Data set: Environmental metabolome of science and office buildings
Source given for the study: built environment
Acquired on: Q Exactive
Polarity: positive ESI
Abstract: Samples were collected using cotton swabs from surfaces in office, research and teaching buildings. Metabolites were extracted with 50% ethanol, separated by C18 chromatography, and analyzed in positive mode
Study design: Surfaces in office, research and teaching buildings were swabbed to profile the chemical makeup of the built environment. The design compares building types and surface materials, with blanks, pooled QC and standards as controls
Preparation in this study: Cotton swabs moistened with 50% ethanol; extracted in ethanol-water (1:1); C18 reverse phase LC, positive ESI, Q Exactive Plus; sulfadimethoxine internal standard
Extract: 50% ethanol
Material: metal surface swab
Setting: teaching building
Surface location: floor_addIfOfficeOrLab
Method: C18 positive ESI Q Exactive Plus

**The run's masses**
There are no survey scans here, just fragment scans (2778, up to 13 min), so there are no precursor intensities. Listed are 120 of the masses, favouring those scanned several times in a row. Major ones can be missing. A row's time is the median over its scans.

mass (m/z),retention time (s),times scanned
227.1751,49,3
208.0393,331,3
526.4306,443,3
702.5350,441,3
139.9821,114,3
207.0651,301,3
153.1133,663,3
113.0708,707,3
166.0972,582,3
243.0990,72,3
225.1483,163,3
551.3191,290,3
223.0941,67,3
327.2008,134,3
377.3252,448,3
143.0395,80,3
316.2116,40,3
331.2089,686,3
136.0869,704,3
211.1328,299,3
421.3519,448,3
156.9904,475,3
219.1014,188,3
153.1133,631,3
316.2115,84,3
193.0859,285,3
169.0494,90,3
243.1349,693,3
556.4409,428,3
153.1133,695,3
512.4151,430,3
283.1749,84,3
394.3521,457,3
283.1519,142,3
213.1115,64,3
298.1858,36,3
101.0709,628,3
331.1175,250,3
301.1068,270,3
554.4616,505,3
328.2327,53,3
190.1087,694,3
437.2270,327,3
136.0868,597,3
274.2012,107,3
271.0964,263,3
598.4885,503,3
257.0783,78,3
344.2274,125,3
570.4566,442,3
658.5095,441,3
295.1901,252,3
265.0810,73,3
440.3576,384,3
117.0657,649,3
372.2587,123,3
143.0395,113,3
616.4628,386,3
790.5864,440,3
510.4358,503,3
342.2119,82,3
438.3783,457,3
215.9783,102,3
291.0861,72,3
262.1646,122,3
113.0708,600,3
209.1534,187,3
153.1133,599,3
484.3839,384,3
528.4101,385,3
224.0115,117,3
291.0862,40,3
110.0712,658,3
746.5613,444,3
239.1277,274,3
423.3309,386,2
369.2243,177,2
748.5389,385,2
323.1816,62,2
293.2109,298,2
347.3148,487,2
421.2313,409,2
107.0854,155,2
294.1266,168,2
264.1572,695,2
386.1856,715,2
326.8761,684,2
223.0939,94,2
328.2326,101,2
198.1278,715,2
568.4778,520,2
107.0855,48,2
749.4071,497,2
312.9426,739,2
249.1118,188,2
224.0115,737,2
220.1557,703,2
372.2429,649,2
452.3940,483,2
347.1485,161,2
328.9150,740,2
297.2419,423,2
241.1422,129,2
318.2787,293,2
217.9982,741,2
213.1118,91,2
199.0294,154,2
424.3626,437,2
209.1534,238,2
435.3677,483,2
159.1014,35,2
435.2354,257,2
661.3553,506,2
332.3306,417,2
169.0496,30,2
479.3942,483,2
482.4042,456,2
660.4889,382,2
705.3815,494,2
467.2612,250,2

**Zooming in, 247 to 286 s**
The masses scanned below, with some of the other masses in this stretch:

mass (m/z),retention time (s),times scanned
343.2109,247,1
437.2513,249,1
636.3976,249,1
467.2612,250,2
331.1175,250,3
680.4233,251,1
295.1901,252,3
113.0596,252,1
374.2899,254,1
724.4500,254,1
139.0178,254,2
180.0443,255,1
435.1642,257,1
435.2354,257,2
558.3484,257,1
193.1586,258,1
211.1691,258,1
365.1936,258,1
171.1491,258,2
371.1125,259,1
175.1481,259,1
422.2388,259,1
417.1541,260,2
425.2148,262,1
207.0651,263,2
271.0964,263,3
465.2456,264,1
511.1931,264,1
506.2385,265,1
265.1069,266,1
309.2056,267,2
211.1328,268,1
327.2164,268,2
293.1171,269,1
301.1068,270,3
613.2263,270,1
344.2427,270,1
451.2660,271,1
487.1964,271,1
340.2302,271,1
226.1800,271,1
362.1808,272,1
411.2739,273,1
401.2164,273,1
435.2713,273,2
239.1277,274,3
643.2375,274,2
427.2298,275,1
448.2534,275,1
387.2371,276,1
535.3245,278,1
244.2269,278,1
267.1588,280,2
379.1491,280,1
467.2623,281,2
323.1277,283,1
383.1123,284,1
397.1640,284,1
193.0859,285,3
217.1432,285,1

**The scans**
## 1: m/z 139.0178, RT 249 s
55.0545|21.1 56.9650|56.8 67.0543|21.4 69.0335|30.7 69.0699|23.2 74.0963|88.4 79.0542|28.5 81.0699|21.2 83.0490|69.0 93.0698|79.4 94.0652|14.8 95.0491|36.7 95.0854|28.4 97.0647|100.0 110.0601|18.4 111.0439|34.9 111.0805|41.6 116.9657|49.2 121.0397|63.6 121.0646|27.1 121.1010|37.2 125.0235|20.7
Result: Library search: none. No confident formula. Small ions: 55.0545 C4H7+.

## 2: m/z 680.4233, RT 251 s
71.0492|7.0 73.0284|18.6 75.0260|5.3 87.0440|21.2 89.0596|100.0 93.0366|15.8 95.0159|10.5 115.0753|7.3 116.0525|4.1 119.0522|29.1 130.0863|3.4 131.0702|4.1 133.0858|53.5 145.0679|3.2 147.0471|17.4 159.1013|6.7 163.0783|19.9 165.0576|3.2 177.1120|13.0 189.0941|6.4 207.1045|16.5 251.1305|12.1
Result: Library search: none. No confident formula. Small ions: 159.1013 C8H15O3+, 133.0858 C6H13O3+, 115.0753 C6H11O2+, 89.0596 C4H9O2+, 87.0440 C4H7O2+, 73.0284 C3H5O2+, 71.0492 C4H7O+.

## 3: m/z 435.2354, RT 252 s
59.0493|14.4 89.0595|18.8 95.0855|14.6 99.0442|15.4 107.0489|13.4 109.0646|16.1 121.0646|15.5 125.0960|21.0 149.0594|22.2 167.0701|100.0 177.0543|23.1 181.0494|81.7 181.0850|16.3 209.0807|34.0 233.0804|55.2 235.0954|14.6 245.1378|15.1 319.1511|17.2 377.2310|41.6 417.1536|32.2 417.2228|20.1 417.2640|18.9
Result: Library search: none. Ranked ion formulas (unconfirmed): C22H36NaO7+ 0.45. Small ions: 125.0960 C8H13O+, 121.0646 C8H9O+, 109.0646 C7H9O+, 107.0489 C7H7O+, 99.0442 C5H7O2+, 95.0855 C7H11+, 89.0595 C4H9O2+, 59.0493 C3H7O+.

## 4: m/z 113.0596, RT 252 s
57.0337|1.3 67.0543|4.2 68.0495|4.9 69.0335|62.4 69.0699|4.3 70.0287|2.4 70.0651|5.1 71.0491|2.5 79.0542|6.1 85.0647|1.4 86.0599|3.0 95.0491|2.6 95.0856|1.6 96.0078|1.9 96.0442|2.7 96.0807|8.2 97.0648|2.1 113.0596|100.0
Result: [M+H-H2O]+ of C6H10O3; best candidate, uncertain: (Hydroxyethyl)methacrylate, C=C(C)C(=O)OCCO.
Structure candidates for C6H10O3 [M+H-H2O]+, most likely first:
  (Hydroxyethyl)methacrylate, C=C(C)C(=O)OCCO 67%
  other 33%
Peaks:
  67.0543: C5H7+ loss of CH2O2
  69.0335: C4H5O+ loss of C2H4O
  69.0699: C5H9+ loss of CO2
  71.0491: C4H7O+ loss of C2H2O
  95.0491: C6H7O+ loss of H2O
  113.0596: precursor

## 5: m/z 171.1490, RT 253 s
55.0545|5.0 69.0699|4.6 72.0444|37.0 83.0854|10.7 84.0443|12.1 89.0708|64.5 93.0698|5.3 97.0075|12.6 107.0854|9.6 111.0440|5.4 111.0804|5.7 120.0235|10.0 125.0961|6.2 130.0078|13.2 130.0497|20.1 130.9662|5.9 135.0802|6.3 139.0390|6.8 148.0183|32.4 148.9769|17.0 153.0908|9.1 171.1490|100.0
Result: Likely formula C9H18N2O ([M+H]+, ion C9H19N2O+). A better scan would help confirm this.
Structure candidates for C9H18N2O [M+H]+, most likely first:
  3-Cyclohexyl-1,1-dimethylurea, CN(C)C(=O)NC1CCCCC1 40%
  N,N,4,4,6-pentamethyl-5,6-dihydro-1,3-oxazin-2-amine, CC1CC(C)(C)N=C(N(C)C)O1 3%
  other 57%
Peaks:
  55.0545: C4H7+
  69.0699: C5H9+
  72.0444: C3H6NO+ loss of C6H13N
  83.0854: C6H11+ loss of C3H8N2O
  84.0443: C4H6NO+ loss of C5H13N
  89.0708: C3H9N2O+ loss of C6H10
  93.0698: C7H9+
  107.0854: C8H11+
  111.0804: C7H11O+ loss of C2H8N2
  125.0961: C8H13O+ loss of CH6N2
  171.1490: precursor

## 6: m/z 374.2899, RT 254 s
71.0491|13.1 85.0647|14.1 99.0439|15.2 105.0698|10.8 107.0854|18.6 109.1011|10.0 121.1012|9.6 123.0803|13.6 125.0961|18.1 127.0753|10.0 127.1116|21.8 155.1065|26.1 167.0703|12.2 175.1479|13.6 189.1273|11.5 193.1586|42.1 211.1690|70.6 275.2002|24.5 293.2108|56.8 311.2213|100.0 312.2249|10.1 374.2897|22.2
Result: Likely formula C20H36O5 ([M+NH4]+, ion C20H40NO5+). A better scan would help confirm this.
Peaks:
  71.0491: C4H7O+
  85.0647: C5H9O+
  99.0439: C5H7O2+
  105.0698: C8H9+
  107.0854: C8H11+
  109.1011: C8H13+
  121.1012: C9H13+
  123.0803: C8H11O+
  125.0961: C8H13O+
  127.0753: C7H11O2+
  127.1116: C8H15O+
  155.1065: C9H15O2+
  167.0703: C9H11O3+
  175.1479: C13H19+
  189.1273: C13H17O+
  193.1586: C13H21O+
  211.1690: C13H23O2+
  275.2002: C18H27O2+
  293.2108: C18H29O3+
  311.2213: C18H31O4+
  374.2897: precursor

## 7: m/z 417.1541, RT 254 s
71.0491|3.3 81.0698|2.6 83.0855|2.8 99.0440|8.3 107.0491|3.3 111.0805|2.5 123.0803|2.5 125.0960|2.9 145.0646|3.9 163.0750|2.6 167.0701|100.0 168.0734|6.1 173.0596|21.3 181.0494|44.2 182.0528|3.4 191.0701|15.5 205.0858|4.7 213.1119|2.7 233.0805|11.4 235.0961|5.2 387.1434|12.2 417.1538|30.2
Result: [M+H-H2O]+ of C22H26O9; best candidate, uncertain: Ciwujiatone, COc1cc(C(=O)C2COC(c3cc(OC)c(O)c(OC)c3)C2CO)cc(OC)c1O.
Structure candidates for C22H26O9 [M+H-H2O]+, most likely first:
  Ciwujiatone, COc1cc(C(=O)C2COC(c3cc(OC)c(O)c(OC)c3)C2CO)cc(OC)c1O 57%
  COc1cc(C2OCC3C2COC3(O)c2cc(OC)c(O)c(OC)c2)cc(OC)c1O (in silico) 3%
  other 40%
Peaks:
  99.0440: C5H7O2+
  167.0701: C9H11O3+
  173.0596: C11H9O2+
  181.0494: C9H9O4+
  191.0701: C11H11O3+
  205.0858: C12H13O3+
  233.0805: C13H13O4+
  235.0961: C13H15O4+
  387.1434: C21H23O7+ loss of CH2O
  417.1538: precursor

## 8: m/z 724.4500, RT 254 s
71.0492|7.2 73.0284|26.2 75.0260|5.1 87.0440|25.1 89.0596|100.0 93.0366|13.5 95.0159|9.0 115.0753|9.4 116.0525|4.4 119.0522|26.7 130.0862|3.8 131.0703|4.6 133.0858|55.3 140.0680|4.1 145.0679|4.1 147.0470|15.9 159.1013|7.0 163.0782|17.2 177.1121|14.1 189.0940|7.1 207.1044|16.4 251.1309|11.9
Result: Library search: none. No confident formula. Small ions: 159.1013 C8H15O3+, 133.0858 C6H13O3+, 115.0753 C6H11O2+, 89.0596 C4H9O2+, 87.0440 C4H7O2+, 73.0284 C3H5O2+, 71.0492 C4H7O+.

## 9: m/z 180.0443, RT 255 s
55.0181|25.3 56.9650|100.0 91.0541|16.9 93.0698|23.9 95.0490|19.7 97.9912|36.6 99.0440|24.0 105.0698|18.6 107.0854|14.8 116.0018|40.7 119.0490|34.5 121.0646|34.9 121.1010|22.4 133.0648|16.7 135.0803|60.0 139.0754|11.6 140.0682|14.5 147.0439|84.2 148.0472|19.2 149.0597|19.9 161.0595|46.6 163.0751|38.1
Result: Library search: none. No confident formula. Small ions: 105.0698 C8H9+, 55.0181 C3H3O+.

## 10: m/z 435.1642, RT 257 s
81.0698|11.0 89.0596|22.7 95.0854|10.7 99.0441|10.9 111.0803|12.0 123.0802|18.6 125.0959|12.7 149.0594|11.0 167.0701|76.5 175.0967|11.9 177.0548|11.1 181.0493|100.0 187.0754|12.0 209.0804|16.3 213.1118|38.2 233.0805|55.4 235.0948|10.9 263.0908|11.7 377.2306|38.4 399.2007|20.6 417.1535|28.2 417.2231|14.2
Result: Elutes with scan 7, and together they fit one molecule, C22H26O9, as [M+H-H2O]+ there and [M+H]+ here. [M+H]+ of C22H26O9; a weak lead is Ciwujiatone, COc1cc(C(=O)C2COC(c3cc(OC)c(O)c(OC)c3)C2CO)cc(OC)c1O or something close to it. Class: Furanoid lignans.
Structure candidates for C22H26O9 [M+H]+, most likely first:
  Ciwujiatone, COc1cc(C(=O)C2COC(c3cc(OC)c(O)c(OC)c3)C2CO)cc(OC)c1O 32%
  other 68%
Peaks:
  81.0698: C6H9+
  89.0596: C4H9O2+
  95.0854: C7H11+
  99.0441: C5H7O2+
  111.0803: C7H11O+
  123.0802: C8H11O+
  125.0959: C8H13O+
  149.0594: C9H9O2+
  167.0701: C9H11O3+
  175.0967: C8H15O4+
  177.0548: C10H9O3+
  181.0493: C9H9O4+
  187.0754: C12H11O2+
  209.0804: C11H13O4+
  213.1118: C11H17O4+
  233.0805: C13H13O4+
  263.0908: C14H15O5+
  417.1535: C22H25O8+ loss of H2O

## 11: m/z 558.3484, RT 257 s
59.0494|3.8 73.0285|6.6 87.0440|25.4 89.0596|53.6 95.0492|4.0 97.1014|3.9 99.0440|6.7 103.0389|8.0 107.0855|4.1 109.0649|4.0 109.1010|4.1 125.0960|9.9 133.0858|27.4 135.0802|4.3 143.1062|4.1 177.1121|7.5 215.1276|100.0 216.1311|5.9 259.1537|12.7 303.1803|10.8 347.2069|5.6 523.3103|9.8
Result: Likely formula C25H48O12 ([M+NH4]+, ion C25H52NO12+).
Structure candidates for C25H48O12 [M+NH4]+, most likely first:
  O=C(O)CCCCCCCC(=O)OCCOCCOCCOCCOCCOCCOCCOCCO (in silico) 9%
  O=C(CCCCCCCC(=O)OCCOCCOCCOCCO)OCCOCCOCCOCCO (in silico) 4%
  other 87%
Peaks:
  73.0285: C3H5O2+
  87.0440: C4H7O2+
  89.0596: C4H9O2+
  99.0440: C5H7O2+
  103.0389: C4H7O3+
  107.0855: C8H11+
  109.1010: C8H13+
  125.0960: C8H13O+
  133.0858: C6H13O3+
  135.0802: C9H11O+
  143.1062: C8H15O2+
  177.1121: C8H17O4+
  215.1276: C11H19O4+
  259.1537: C13H23O5+
  303.1803: C15H27O6+
  523.3103: C25H47O11+ loss of H2O + NH3

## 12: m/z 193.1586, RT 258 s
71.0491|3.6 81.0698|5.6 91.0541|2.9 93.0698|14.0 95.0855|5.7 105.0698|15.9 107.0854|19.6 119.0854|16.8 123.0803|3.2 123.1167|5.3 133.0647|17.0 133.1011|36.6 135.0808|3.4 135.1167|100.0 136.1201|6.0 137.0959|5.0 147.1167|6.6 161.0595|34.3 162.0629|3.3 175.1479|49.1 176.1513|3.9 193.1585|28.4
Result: Likely formula C13H20O ([M+H]+, ion C13H21O+).
Structure candidates for C13H20O [M+H]+, most likely first:
  Ionone, CC(=O)C=CC1C(C)=CCCC1(C)C 5%
  1-(3-methyl-6-prop-1-en-2-ylcyclohex-2-en-1-yl)propan-2-one, C=C(C)C1CCC(C)=CC1CC(C)=O 5%
  pseudoionone, CC(=O)C=CC=C(C)CCC=C(C)C 4%
  other 86%
Peaks:
  81.0698: C6H9+
  93.0698: C7H9+
  95.0855: C7H11+ loss of C6H10O
  105.0698: C8H9+ loss of C5H12O
  107.0854: C8H11+ loss of C5H10O
  119.0854: C9H11+ loss of C4H10O
  123.1167: C9H15+ loss of C4H6O
  133.1011: C10H13+ loss of C3H8O
  135.1167: C10H15+ loss of C3H6O
  137.0959: C9H13O+ loss of C4H8
  147.1167: C11H15+ loss of C2H6O
  175.1479: C13H19+ loss of H2O
  193.1585: precursor

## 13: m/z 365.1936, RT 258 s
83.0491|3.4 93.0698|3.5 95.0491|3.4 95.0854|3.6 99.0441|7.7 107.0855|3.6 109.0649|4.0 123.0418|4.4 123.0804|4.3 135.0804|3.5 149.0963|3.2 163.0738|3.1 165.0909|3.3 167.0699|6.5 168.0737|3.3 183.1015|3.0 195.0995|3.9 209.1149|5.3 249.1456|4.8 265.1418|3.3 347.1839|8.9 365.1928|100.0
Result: Likely formula C18H30O6 ([M+Na]+, ion C18H30NaO6+).
Peaks:
  83.0491: C5H7O+
  93.0698: C7H9+
  95.0491: C6H7O+
  95.0854: C7H11+
  99.0441: C5H7O2+
  107.0855: C8H11+
  109.0649: C7H9O+
  123.0418: C5H8NaO2+
  123.0804: C8H11O+
  135.0804: C9H11O+
  149.0963: C10H13O+
  163.0738: C8H12NaO2+
  165.0909: C10H13O2+
  167.0699: C9H11O3+
  183.1015: C10H15O3+
  195.0995: C9H16NaO3+
  209.1149: C10H18NaO3+
  249.1456: C13H22NaO3+
  265.1418: C13H22NaO4+
  347.1839: C18H28NaO5+ loss of H2O
  365.1928: precursor

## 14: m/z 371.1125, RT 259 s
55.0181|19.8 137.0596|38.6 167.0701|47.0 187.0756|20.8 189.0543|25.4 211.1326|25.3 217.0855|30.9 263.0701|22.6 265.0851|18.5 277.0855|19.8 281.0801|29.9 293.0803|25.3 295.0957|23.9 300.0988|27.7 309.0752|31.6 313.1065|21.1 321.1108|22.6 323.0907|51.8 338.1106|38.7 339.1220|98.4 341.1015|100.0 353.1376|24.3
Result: Tentative composition C20H19O7+.
Peaks:
  55.0181: C3H3O+
  137.0596: C8H9O2+
  167.0701: C9H11O3+
  187.0756: C12H11O2+
  189.0543: C11H9O3+
  217.0855: C13H13O3+
  263.0701: C17H11O3+
  265.0851: C17H13O3+
  277.0855: C18H13O3+ loss of C2H6O4
  281.0801: C17H13O4+ loss of C3H6O3
  293.0803: C18H13O4+ loss of C2H6O3
  295.0957: C18H15O4+ loss of C2H4O3
  300.0988: C17H16O5+•
  309.0752: C18H13O5+ loss of C2H6O2
  313.1065: C18H17O5+ loss of C2H2O2
  323.0907: C19H15O5+ loss of CH4O2
  341.1015: C19H17O6+ loss of CH2O

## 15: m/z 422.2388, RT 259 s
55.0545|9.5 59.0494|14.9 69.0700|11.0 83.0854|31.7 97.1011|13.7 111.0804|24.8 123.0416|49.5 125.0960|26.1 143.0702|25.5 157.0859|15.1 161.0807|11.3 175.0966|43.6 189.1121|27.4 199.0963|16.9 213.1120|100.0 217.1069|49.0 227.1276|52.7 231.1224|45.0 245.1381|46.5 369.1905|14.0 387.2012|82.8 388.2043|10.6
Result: Tentative composition C19H36NO9+.
Peaks:
  55.0545: C4H7+
  59.0494: C3H7O+
  69.0700: C5H9+
  83.0854: C6H11+
  97.1011: C7H13+
  111.0804: C7H11O+
  125.0960: C8H13O+
  143.0702: C7H11O3+
  157.0859: C8H13O3+
  161.0807: C7H13O4+
  175.0966: C8H15O4+
  189.1121: C9H17O4+
  199.0963: C10H15O4+
  213.1120: C11H17O4+
  217.1069: C10H17O5+
  227.1276: C12H19O4+
  231.1224: C11H19O5+
  245.1381: C12H21O5+
  369.1905: C19H29O7+ loss of 2 H2O + NH3
  387.2012: C19H31O8+ loss of H2O + NH3

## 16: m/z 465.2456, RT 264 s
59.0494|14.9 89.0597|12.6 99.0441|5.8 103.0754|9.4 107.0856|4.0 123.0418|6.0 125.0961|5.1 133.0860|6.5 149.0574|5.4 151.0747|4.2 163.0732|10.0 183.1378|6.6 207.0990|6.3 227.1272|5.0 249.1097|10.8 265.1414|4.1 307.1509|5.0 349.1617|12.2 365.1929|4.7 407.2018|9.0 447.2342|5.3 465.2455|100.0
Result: Likely formula C23H38O8 ([M+Na]+, ion C23H38NaO8+).
Peaks:
  59.0494: C3H7O+
  89.0597: C4H9O2+
  99.0441: C5H7O2+
  103.0754: C5H11O2+
  107.0856: C8H11+
  123.0418: C5H8NaO2+
  125.0961: C8H13O+
  133.0860: C6H13O3+
  149.0574: C7H10NaO2+
  151.0747: C9H11O2+
  163.0732: C8H12NaO2+
  183.1378: C11H19O2+
  207.0990: C10H16NaO3+
  227.1272: C12H19O4+
  249.1097: C12H18NaO4+
  265.1414: C13H22NaO4+
  307.1509: C15H24NaO5+
  349.1617: C17H26NaO6+
  365.1929: C18H30NaO6+
  447.2342: C23H36NaO7+ loss of H2O
  465.2455: precursor

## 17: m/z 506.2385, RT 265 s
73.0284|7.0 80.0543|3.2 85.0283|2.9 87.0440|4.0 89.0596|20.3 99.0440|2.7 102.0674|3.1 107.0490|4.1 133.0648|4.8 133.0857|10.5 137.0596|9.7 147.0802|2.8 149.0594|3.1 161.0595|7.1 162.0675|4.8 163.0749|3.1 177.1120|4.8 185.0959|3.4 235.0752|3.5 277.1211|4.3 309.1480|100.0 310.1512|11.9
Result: Likely formula C26H32O9 ([M+NH4]+, ion C26H36NO9+).
Peaks:
  73.0284: C3H5O2+
  89.0596: C4H9O2+
  107.0490: C7H7O+
  133.0648: C9H9O+
  133.0857: C6H13O3+
  137.0596: C8H9O2+
  161.0595: C10H9O2+
  177.1120: C8H17O4+
  277.1211: C19H17O2+
  309.1480: C20H21O3+

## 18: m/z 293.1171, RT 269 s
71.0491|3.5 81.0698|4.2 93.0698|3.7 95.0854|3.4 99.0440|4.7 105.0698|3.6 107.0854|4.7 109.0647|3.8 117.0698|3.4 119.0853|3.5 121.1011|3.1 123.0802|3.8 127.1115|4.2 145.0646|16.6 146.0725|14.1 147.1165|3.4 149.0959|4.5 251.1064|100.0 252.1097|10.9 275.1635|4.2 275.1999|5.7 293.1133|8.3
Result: The ion is C19H17O3+.
Peaks:
  81.0698: C6H9+
  99.0440: C5H7O2+
  107.0854: C8H11+
  145.0646: C10H9O+
  146.0725: C10H10O+•
  251.1064: C17H15O2+ loss of C2H2O

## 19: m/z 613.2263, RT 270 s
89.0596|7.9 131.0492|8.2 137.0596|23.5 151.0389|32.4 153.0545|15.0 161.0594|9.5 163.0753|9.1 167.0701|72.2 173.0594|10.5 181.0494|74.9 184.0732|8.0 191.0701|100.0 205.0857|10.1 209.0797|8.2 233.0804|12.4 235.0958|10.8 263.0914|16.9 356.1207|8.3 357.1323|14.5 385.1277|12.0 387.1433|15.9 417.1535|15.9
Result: Level 3: related to the [M+H]+ ion of HDPP-syringaresinol, COc1cc(C(=O)C(CO)Oc2c(OC)cc(C3OCC4C(c5cc(OC)c(O)c(OC)c5)OCC34)cc2OC)cc(OC)c1O, with -CH2O (-30.0106 Da). 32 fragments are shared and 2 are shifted. So [M+H]+ of C32H36O12. The formula is firmer than the structure.
Peaks:
  131.0492: C9H7O+
  137.0596: C8H9O2+
  151.0389: C8H7O3+
  153.0545: C8H9O3+
  161.0594: C10H9O2+
  163.0753: C10H11O2+
  167.0701: C9H11O3+
  173.0594: C11H9O2+
  181.0494: C9H9O4+
  191.0701: C11H11O3+
  205.0857: C12H13O3+
  209.0797: C11H13O4+
  233.0804: C13H13O4+
  235.0958: C13H15O4+
  263.0914: C14H15O5+
  357.1323: C20H21O6+
  385.1277: C21H21O7+
  387.1433: C21H23O7+
  417.1535: C22H25O8+

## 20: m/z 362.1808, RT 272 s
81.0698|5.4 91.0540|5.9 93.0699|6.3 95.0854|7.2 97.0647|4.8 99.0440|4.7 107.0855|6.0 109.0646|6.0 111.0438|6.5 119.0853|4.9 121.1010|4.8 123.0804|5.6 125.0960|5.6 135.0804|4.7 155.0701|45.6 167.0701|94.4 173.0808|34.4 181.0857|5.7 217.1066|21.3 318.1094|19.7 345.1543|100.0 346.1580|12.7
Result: Likely formula C16H24O8 ([M+NH4]+, ion C16H28NO8+).
Structure candidates for C16H24O8 [M+NH4]+, most likely first:
  1,4,11,14-tetraoxacycloicosane-5,10,15,20-tetrone, O=C1CCCCC(=O)OCCOC(=O)CCCCC(=O)OCCO1 20%
  CC1CC(=O)OC(C)CC(=O)OC(C)CC(=O)OC(C)CC(=O)O1 5%
  other 75%
Peaks:
  81.0698: C6H9+
  91.0540: C7H7+
  93.0699: C7H9+
  95.0854: C7H11+
  97.0647: C6H9O+
  99.0440: C5H7O2+
  107.0855: C8H11+
  109.0646: C7H9O+
  111.0438: C6H7O2+
  119.0853: C9H11+
  121.1010: C9H13+
  123.0804: C8H11O+
  125.0960: C8H13O+
  135.0804: C9H11O+
  155.0701: C8H11O3+
  167.0701: C9H11O3+
  173.0808: C8H13O4+
  181.0857: C10H13O3+
  217.1066: C10H17O5+
  345.1543: C16H25O8+ loss of NH3

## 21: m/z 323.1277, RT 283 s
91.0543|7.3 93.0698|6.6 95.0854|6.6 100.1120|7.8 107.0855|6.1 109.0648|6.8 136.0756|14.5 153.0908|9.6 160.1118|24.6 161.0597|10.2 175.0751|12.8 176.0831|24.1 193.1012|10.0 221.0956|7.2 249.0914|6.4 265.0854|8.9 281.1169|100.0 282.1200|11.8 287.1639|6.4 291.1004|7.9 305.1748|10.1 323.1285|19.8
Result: The ion is C20H19O4+.
Peaks:
  91.0543: C7H7+
  93.0698: C7H9+
  95.0854: C7H11+
  107.0855: C8H11+
  109.0648: C7H9O+
  153.0908: C9H13O2+
  161.0597: C10H9O2+
  175.0751: C11H11O2+
  176.0831: C11H12O2+•
  193.1012: C15H13+
  221.0956: C16H13O+
  249.0914: C17H13O2+ loss of C3H6O2
  265.0854: C17H13O3+ loss of C3H6O
  281.1169: C18H17O3+ loss of C2H2O
  291.1004: C19H15O3+ loss of CH4O
  323.1285: precursor

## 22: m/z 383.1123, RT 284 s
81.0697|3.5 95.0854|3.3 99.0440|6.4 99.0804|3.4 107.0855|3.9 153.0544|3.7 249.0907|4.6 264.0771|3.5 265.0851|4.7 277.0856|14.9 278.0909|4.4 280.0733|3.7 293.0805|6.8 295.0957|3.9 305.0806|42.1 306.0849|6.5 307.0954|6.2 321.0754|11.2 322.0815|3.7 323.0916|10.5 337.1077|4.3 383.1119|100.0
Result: The ion is C21H19O7+.
Peaks:
  81.0697: C6H9+
  95.0854: C7H11+
  99.0440: C5H7O2+
  99.0804: C6H11O+
  107.0855: C8H11+
  153.0544: C8H9O3+
  249.0907: C17H13O2+
  265.0851: C17H13O3+
  277.0856: C18H13O3+
  293.0805: C18H13O4+ loss of C3H6O3
  295.0957: C18H15O4+ loss of C3H4O3
  305.0806: C19H13O4+ loss of C2H6O3
  307.0954: C19H15O4+ loss of C2H4O3
  321.0754: C19H13O5+ loss of C2H6O2
  323.0916: C19H15O5+ loss of C2H4O2
  337.1077: C20H17O5+ loss of CH2O2
  383.1119: precursor

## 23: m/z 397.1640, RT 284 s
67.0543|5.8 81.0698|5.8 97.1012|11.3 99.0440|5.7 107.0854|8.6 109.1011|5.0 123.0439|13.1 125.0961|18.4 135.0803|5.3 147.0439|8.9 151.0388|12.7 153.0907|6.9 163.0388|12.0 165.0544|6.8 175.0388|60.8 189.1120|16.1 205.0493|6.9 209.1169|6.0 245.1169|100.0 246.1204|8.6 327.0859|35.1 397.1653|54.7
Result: Tentative composition C23H25O6+.
Peaks:
  67.0543: C5H7+
  81.0698: C6H9+
  97.1012: C7H13+
  99.0440: C5H7O2+
  107.0854: C8H11+
  109.1011: C8H13+
  123.0439: C7H7O2+
  125.0961: C8H13O+
  135.0803: C9H11O+
  147.0439: C9H7O2+
  151.0388: C8H7O3+
  153.0907: C9H13O2+
  163.0388: C9H7O3+
  165.0544: C9H9O3+
  175.0388: C10H7O3+
  189.1120: C9H17O4+
  205.0493: C11H9O4+
  209.1169: C12H17O3+
  245.1169: C15H17O3+
  327.0859: C18H15O6+ loss of C5H10
  397.1653: precursor

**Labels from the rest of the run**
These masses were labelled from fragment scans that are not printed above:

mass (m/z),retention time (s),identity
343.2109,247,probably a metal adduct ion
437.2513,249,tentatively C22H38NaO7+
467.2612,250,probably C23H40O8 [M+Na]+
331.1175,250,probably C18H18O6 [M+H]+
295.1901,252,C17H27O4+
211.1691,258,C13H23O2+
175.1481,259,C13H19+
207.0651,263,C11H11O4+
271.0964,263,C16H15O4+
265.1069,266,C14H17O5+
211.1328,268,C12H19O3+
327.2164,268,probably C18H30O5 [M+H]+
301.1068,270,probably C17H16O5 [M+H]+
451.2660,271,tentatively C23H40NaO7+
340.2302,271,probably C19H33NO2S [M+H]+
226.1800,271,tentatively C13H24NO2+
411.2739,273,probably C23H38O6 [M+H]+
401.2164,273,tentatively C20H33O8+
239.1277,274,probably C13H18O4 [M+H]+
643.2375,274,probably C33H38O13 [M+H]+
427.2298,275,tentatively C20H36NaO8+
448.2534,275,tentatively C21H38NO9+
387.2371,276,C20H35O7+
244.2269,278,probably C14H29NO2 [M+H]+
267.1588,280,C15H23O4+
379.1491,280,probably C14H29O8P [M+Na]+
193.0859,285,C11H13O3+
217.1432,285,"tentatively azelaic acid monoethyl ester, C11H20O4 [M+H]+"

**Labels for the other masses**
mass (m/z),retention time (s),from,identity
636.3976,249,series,"probably an ethoxylated polymer, one of a series 44.026 Da apart in neutral mass"
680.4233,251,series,"probably an ethoxylated polymer, one of a series 44.026 Da apart in neutral mass"
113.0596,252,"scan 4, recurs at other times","tentatively (Hydroxyethyl)methacrylate, C6H10O3 [M+H-H2O]+, usually a lab contaminant (perhaps background, or a peak's tail)"
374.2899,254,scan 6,probably C20H36O5 [M+NH4]+
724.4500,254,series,"probably an ethoxylated polymer, one of a series 44.026 Da apart in neutral mass"
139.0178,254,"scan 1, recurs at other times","unassigned (perhaps background, or a peak's tail)"
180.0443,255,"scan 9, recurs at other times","unassigned (perhaps background, or a peak's tail)"
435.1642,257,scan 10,"tentatively Ciwujiatone or an isomer, C22H26O9 [M+H]+"
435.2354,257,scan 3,unassigned
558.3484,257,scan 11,probably C25H48O12 [M+NH4]+
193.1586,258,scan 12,probably C13H20O [M+H]+
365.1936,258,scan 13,probably C18H30O6 [M+Na]+
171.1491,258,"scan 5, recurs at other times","probably C9H18N2O [M+H]+ (perhaps background, or a peak's tail)"
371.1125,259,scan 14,tentatively C20H19O7+
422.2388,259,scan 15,tentatively C19H36NO9+
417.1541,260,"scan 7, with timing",probably [M+H-H2O]+ of the molecule that gives 435.1642 (tentatively Ciwujiatone or an isomer)
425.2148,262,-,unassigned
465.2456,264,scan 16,probably C23H38O8 [M+Na]+
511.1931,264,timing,probably [M+Na]+ of the molecule that gives 506.2385 (C26H32O9)
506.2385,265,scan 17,probably C26H32O9 [M+NH4]+
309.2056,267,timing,probably [M+H-H2O]+ of the molecule that gives 327.2164 (C18H30O5)
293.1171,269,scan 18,C19H17O3+
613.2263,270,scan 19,probably C32H36O12 [M+H]+
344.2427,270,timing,probably [M+NH4]+ of the molecule that gives 327.2164 (C18H30O5)
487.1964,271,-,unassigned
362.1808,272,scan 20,probably C16H24O8 [M+NH4]+
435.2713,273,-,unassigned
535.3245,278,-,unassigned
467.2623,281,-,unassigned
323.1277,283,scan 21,C20H19O4+
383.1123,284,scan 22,C21H19O7+
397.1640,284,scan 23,tentatively C23H25O6+

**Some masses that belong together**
- At 257 s, 2 masses probably come from one molecule, tentatively Ciwujiatone or an isomer (C22H26O9): 435.1642 [M+H]+ and 417.1541 [M+H-H2O]+.
- At 265 s, 2 masses probably come from one molecule, C26H32O9: 506.2385 [M+NH4]+ and 511.1931 [M+Na]+.
- At 268 s, 3 masses probably come from one molecule, C18H30O5: 327.2164 [M+H]+, 344.2427 [M+NH4]+ and 309.2056 [M+H-H2O]+.